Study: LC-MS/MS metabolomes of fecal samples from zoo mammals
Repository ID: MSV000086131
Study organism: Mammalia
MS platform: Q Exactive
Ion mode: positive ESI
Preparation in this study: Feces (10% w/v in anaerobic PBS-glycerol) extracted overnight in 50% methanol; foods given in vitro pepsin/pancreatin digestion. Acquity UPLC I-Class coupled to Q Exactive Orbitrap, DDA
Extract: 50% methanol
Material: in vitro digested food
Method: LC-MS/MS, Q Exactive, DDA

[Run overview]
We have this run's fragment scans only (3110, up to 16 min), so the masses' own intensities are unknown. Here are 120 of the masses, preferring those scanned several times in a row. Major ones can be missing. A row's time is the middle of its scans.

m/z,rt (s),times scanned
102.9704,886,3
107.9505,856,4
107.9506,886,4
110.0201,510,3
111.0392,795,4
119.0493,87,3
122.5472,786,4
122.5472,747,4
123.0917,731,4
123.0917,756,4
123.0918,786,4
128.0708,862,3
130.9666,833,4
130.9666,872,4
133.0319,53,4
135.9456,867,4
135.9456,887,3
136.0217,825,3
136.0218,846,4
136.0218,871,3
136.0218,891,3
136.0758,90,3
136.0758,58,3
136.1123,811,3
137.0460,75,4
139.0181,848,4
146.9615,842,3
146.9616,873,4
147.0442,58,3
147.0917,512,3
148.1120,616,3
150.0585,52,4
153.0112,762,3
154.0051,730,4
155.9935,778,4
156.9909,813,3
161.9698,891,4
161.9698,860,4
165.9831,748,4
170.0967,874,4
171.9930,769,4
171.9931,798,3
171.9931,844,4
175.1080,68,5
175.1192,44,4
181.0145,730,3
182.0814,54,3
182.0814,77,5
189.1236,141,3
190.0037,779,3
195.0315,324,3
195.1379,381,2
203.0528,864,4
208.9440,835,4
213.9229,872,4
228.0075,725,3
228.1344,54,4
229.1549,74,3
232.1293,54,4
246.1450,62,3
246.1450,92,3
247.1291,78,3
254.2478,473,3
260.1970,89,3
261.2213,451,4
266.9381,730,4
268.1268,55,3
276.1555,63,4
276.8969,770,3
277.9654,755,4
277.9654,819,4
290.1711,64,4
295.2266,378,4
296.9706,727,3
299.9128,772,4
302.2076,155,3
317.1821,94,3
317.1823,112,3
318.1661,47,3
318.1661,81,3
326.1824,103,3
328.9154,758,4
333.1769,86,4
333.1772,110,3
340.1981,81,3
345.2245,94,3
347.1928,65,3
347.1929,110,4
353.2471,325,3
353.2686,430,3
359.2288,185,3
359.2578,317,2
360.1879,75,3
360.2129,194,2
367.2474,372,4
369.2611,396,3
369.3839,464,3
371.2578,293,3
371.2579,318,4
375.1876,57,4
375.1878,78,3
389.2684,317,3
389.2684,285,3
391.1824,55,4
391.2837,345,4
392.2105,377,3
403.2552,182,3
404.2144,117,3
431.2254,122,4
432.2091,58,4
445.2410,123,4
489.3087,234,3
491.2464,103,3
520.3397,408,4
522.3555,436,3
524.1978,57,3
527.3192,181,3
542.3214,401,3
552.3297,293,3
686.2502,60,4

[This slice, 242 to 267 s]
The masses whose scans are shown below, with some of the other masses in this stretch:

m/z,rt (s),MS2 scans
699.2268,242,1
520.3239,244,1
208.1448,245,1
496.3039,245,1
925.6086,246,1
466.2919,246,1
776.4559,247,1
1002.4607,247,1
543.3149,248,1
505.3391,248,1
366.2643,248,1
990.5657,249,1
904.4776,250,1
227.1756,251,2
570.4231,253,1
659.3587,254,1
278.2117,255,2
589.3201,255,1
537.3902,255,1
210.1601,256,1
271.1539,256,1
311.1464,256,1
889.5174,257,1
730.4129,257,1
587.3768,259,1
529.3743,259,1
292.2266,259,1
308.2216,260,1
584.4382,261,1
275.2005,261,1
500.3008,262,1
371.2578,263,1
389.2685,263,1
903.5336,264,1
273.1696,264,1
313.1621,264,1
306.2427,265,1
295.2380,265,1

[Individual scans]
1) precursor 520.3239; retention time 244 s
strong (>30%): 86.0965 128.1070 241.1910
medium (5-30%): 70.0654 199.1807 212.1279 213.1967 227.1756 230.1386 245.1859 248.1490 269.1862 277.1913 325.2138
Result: By mass alone: 128.1070 C7H14NO+, 86.0965 C5H12N+, 70.0654 C4H8N+. Often a marker: 86.0965 (leucine or isoleucine immonium); isomers are possible.

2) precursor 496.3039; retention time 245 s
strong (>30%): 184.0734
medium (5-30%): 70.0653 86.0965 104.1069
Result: [M+H]+ of PC 15:0, C23H46NO8P.

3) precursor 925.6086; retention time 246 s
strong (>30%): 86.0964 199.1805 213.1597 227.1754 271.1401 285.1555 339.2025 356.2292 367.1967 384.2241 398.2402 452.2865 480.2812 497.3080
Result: By mass alone: 86.0964 C5H12N+. Often a marker: 86.0964 (leucine or isoleucine immonium); isomers are possible.

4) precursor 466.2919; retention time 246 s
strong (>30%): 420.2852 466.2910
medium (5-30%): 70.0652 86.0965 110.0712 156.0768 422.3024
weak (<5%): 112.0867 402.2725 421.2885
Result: Candidate ion formulas, none certain: C24H40N3O6+ 0.51. If right, neutral C24H39N3O6, [M+H]+. By mass alone: 156.0768 C6H10N3O2+, 112.0867 C5H10N3+, 110.0712 C5H8N3+, 86.0965 C5H12N+, 70.0652 C4H8N+. Often a marker: 110.0712 (histidine immonium); isomers are possible.

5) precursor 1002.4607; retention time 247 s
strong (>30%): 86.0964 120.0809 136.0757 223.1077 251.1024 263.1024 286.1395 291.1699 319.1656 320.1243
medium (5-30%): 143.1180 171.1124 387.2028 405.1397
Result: Tentative composition C46H68N9O14S+.

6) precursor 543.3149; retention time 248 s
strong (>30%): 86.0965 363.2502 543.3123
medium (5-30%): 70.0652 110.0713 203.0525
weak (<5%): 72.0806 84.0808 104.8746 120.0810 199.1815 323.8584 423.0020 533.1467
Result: Candidate ion formulas, none certain: C27H44N4NaO6+ 0.10. By mass alone: 110.0713 C5H8N3+, 86.0965 C5H12N+, 84.0808 C5H10N+, 72.0806 C4H10N+, 70.0652 C4H8N+. Often a marker: 110.0713 (histidine immonium), 86.0965 (leucine or isoleucine immonium), 70.0652 (proline immonium); isomers are possible.

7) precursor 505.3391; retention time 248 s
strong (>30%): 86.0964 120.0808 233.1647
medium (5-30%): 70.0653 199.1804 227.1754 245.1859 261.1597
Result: Ion formula C27H45N4O5+; adduct and structure open. Class: Polypeptides.

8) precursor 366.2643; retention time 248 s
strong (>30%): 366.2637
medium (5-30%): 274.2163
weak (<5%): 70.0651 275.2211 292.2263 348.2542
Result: Ion C21H36NO4+, likely [M+H]+ of C21H35NO4; structure open.

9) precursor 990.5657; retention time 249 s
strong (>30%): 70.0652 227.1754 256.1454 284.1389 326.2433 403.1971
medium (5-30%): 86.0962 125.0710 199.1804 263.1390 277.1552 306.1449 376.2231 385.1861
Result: Ion C51H76N9O11+, likely [M+H]+ of C51H75N9O11; structure open.

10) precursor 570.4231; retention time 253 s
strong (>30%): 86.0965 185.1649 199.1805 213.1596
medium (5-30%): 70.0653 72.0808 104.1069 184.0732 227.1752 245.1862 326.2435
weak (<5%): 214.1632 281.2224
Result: Ion C29H56N5O6+, likely [M+H]+ of C29H55N5O6; structure open.

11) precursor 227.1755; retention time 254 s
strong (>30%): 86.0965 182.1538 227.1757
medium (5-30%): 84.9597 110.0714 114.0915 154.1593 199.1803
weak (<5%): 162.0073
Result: Ion formula C12H23N2O2+; adduct and structure open. Class: Carboxylic acids and derivatives.

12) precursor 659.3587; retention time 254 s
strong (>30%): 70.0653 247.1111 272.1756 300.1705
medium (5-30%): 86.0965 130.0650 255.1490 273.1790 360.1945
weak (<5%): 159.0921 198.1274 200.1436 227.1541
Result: By mass alone: 130.0650 C9H8N+, 86.0965 C5H12N+, 70.0653 C4H8N+. Often a marker: 70.0653 (proline immonium); isomers are possible.

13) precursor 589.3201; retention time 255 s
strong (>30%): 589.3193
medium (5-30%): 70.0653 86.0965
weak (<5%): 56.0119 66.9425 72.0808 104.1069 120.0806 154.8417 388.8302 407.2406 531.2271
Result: By mass alone: 120.0806 C8H10N+, 104.1069 C5H14NO+, 86.0965 C5H12N+, 72.0808 C4H10N+, 70.0653 C4H8N+. Often a marker: 120.0806 (phenylalanine immonium), 104.1069 (choline), 86.0965 (leucine or isoleucine immonium); isomers are possible.

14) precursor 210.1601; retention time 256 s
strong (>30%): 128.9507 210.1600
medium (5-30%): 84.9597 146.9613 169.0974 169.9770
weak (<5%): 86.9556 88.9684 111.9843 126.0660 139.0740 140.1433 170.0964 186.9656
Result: By mass alone: 140.1433 C9H18N+, 126.0660 C5H8N3O+.

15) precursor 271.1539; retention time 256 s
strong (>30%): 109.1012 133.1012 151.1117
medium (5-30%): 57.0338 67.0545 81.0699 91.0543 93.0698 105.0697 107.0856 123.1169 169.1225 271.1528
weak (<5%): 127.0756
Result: Ion formula C14H23O5+; adduct and structure open.

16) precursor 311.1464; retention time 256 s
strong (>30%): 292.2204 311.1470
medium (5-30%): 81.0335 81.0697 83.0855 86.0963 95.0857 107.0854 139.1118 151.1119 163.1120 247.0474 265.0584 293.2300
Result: By mass alone: 139.1118 C9H15O+, 95.0857 C7H11+, 86.0963 C5H12N+, 83.0855 C6H11+, 81.0697 C6H9+.

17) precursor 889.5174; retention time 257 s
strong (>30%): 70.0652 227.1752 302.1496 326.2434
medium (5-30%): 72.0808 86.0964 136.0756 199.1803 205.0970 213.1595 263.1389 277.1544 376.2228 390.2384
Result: Tentatively CC(C)CC(N)C(=O)NC(CC(C)C)C(=O)NC(C(=O)NC(C(=O)NC(Cc1ccc(O)cc1)C(=O)N1CCCC1C(=O)NC(Cc1c[nH]c2ccccc12)C(=O)O)C(C)C)C(C)C or a related isomer (C47H68N8O9, [M+H]+).

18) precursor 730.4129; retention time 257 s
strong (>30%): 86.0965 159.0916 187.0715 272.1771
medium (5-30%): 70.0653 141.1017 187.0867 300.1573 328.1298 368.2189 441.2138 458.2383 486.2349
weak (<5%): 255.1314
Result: Ion C36H56N7O9+, likely [M+H]+ of C36H55N7O9; structure open.

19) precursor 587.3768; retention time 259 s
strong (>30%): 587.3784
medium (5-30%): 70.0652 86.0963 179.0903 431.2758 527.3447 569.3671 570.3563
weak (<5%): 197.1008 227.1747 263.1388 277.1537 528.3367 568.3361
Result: Ion C30H52N4NaO6+, likely [M+Na]+ of C30H52N4O6; structure open.

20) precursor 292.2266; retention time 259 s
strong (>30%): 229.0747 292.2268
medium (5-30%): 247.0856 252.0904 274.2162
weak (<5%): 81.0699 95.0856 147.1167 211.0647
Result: Mass differences fit H2O to 274.2162. By mass alone: 147.1167 C11H15+, 95.0856 C7H11+.

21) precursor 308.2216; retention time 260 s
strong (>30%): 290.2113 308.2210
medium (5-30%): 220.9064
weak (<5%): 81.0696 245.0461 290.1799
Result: Ion formula C18H30NO3+; adduct and structure open.
Candidates for C18H29NO3 [M+H]+, with the chance of each:
O=C(O)CC1(CN2CC3(CCCCC3)CC2=O)CCCCC1 (0.10)
1-hydroxy-12-(5-hydroxy-6-methylpyridin-2-yl)dodecan-6-one, Cc1nc(CCCCCCC(=O)CCCCCO)ccc1O (0.03)
none of these (0.87)

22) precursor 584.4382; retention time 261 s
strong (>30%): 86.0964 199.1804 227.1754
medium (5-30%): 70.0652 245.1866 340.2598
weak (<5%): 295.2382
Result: Tentatively CC(C)CC(N)C(=O)NC(CC(C)C)C(=O)NC(CC(C)C)C(=O)NC(CC(C)C)C(=O)NC(CC(C)C)C(=O)O or a related isomer (C30H57N5O6, [M+H]+).
Candidates for C30H57N5O6 [M+H]+, with the chance of each:
CC(C)CC(N)C(=O)NC(CC(C)C)C(=O)NC(CC(C)C)C(=O)NC(CC(C)C)C(=O)NC(CC(C)C)C(=O)O (0.24)
none of these (0.76)

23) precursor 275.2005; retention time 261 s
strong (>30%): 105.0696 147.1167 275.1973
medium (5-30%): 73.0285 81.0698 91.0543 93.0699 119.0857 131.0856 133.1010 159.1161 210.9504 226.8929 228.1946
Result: By mass alone: 147.1167 C11H15+, 133.1010 C10H13+, 119.0857 C9H11+, 105.0696 C8H9+, 91.0543 C7H7+. Often a marker: 91.0543 (benzyl or tropylium); isomers are possible.

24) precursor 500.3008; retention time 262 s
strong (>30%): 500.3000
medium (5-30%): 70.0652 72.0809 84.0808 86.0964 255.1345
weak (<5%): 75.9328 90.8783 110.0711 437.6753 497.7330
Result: Tentatively Beloranib, COC1C(OC(=O)C=Cc2ccc(OCCN(C)C)cc2)CCC2(CO2)C1C1(C)OC1CC=C(C)C (C29H41NO6, [M+H]+). Class: Cinnamic acids and derivatives.
Candidates for C29H41NO6 [M+H]+, with the chance of each:
Beloranib, COC1C(OC(=O)C=Cc2ccc(OCCN(C)C)cc2)CCC2(CO2)C1C1(C)OC1CC=C(C)C (0.55)
none of these (0.45)

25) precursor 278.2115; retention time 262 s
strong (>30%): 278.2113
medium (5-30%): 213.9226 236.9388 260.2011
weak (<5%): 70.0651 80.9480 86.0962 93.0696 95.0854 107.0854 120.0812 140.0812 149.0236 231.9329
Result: Ion C17H28NO2+, likely [M+H]+ of C17H27NO2; structure open.

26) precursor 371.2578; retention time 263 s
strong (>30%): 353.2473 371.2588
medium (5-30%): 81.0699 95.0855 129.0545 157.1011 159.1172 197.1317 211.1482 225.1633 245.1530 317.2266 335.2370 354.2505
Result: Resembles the [M+H-2H2O]+ spectrum of Cygnocholic acid (CC(CCC(=O)O)C1CC(O)C2C3C(O)CC4CC(O)CCC4(C)C3CCC12C, m/z 373.2737); the precursor differs by -H2. Ion formula C24H35O3+. The link is tentative.

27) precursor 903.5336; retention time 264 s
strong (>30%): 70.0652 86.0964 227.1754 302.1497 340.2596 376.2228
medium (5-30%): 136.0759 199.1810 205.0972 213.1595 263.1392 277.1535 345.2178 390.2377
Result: By mass alone: 136.0759 C8H10NO+, 86.0964 C5H12N+, 70.0652 C4H8N+. Often a marker: 86.0964 (leucine or isoleucine immonium), 70.0652 (proline immonium); isomers are possible.

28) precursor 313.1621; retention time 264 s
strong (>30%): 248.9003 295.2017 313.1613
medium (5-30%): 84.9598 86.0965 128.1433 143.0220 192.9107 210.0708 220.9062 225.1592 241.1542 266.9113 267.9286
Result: By mass alone: 128.1433 C8H18N+, 86.0965 C5H12N+. Often a marker: 86.0965 (leucine or isoleucine immonium); isomers are possible.

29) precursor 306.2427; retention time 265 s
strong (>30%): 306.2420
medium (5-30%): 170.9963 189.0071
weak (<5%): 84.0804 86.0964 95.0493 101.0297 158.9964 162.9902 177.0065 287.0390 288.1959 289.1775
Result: Tentative composition C19H32NO2+.

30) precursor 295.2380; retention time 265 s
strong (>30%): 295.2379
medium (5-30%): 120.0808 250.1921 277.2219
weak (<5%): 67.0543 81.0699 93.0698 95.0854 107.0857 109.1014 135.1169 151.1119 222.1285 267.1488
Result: Tentative composition C17H31N2O2+.

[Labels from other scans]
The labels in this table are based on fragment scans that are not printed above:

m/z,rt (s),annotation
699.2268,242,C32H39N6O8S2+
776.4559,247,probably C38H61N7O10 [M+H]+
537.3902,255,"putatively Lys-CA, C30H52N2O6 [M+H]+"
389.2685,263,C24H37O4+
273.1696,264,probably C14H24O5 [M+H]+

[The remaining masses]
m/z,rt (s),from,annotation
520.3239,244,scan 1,no label
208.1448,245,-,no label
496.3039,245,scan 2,"PC 15:0, C23H46NO8P [M+H]+"
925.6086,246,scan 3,no label
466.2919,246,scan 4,no label
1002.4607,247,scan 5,tentatively C46H68N9O14S+
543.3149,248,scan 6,no label
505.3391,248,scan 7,C27H45N4O5+
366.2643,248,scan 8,probably C21H35NO4 [M+H]+
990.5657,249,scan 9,probably C51H75N9O11 [M+H]+
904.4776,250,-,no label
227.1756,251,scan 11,C12H23N2O2+
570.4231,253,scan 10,probably C29H55N5O6 [M+H]+
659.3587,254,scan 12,no label
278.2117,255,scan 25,probably C17H27NO2 [M+H]+
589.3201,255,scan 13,no label
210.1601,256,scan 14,no label
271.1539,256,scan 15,C14H23O5+
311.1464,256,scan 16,no label
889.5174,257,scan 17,"tentatively CC(C)CC(N)C(=O)NC(CC(C)C)C(=O)NC(C(=O)NC(C(=O)NC(Cc1ccc(O)cc1)C(=O)N1CCCC1C(=O)NC(Cc1c[nH]c2ccccc12)C(=O)O)C(C)C)C(C)C or an isomer, C47H68N8O9 [M+H]+"
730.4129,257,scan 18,probably C36H55N7O9 [M+H]+
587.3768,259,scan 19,probably C30H52N4O6 [M+Na]+
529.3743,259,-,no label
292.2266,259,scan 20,no label
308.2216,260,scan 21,C18H30NO3+
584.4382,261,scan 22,"tentatively CC(C)CC(N)C(=O)NC(CC(C)C)C(=O)NC(CC(C)C)C(=O)NC(CC(C)C)C(=O)NC(CC(C)C)C(=O)O or an isomer, C30H57N5O6 [M+H]+"
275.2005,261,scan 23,no label
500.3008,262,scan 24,"tentatively Beloranib, C29H41NO6 [M+H]+"
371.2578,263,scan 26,C24H35O3+
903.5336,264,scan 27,no label
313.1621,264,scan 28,no label
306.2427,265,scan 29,tentatively C19H32NO2+
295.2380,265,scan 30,tentatively C17H31N2O2+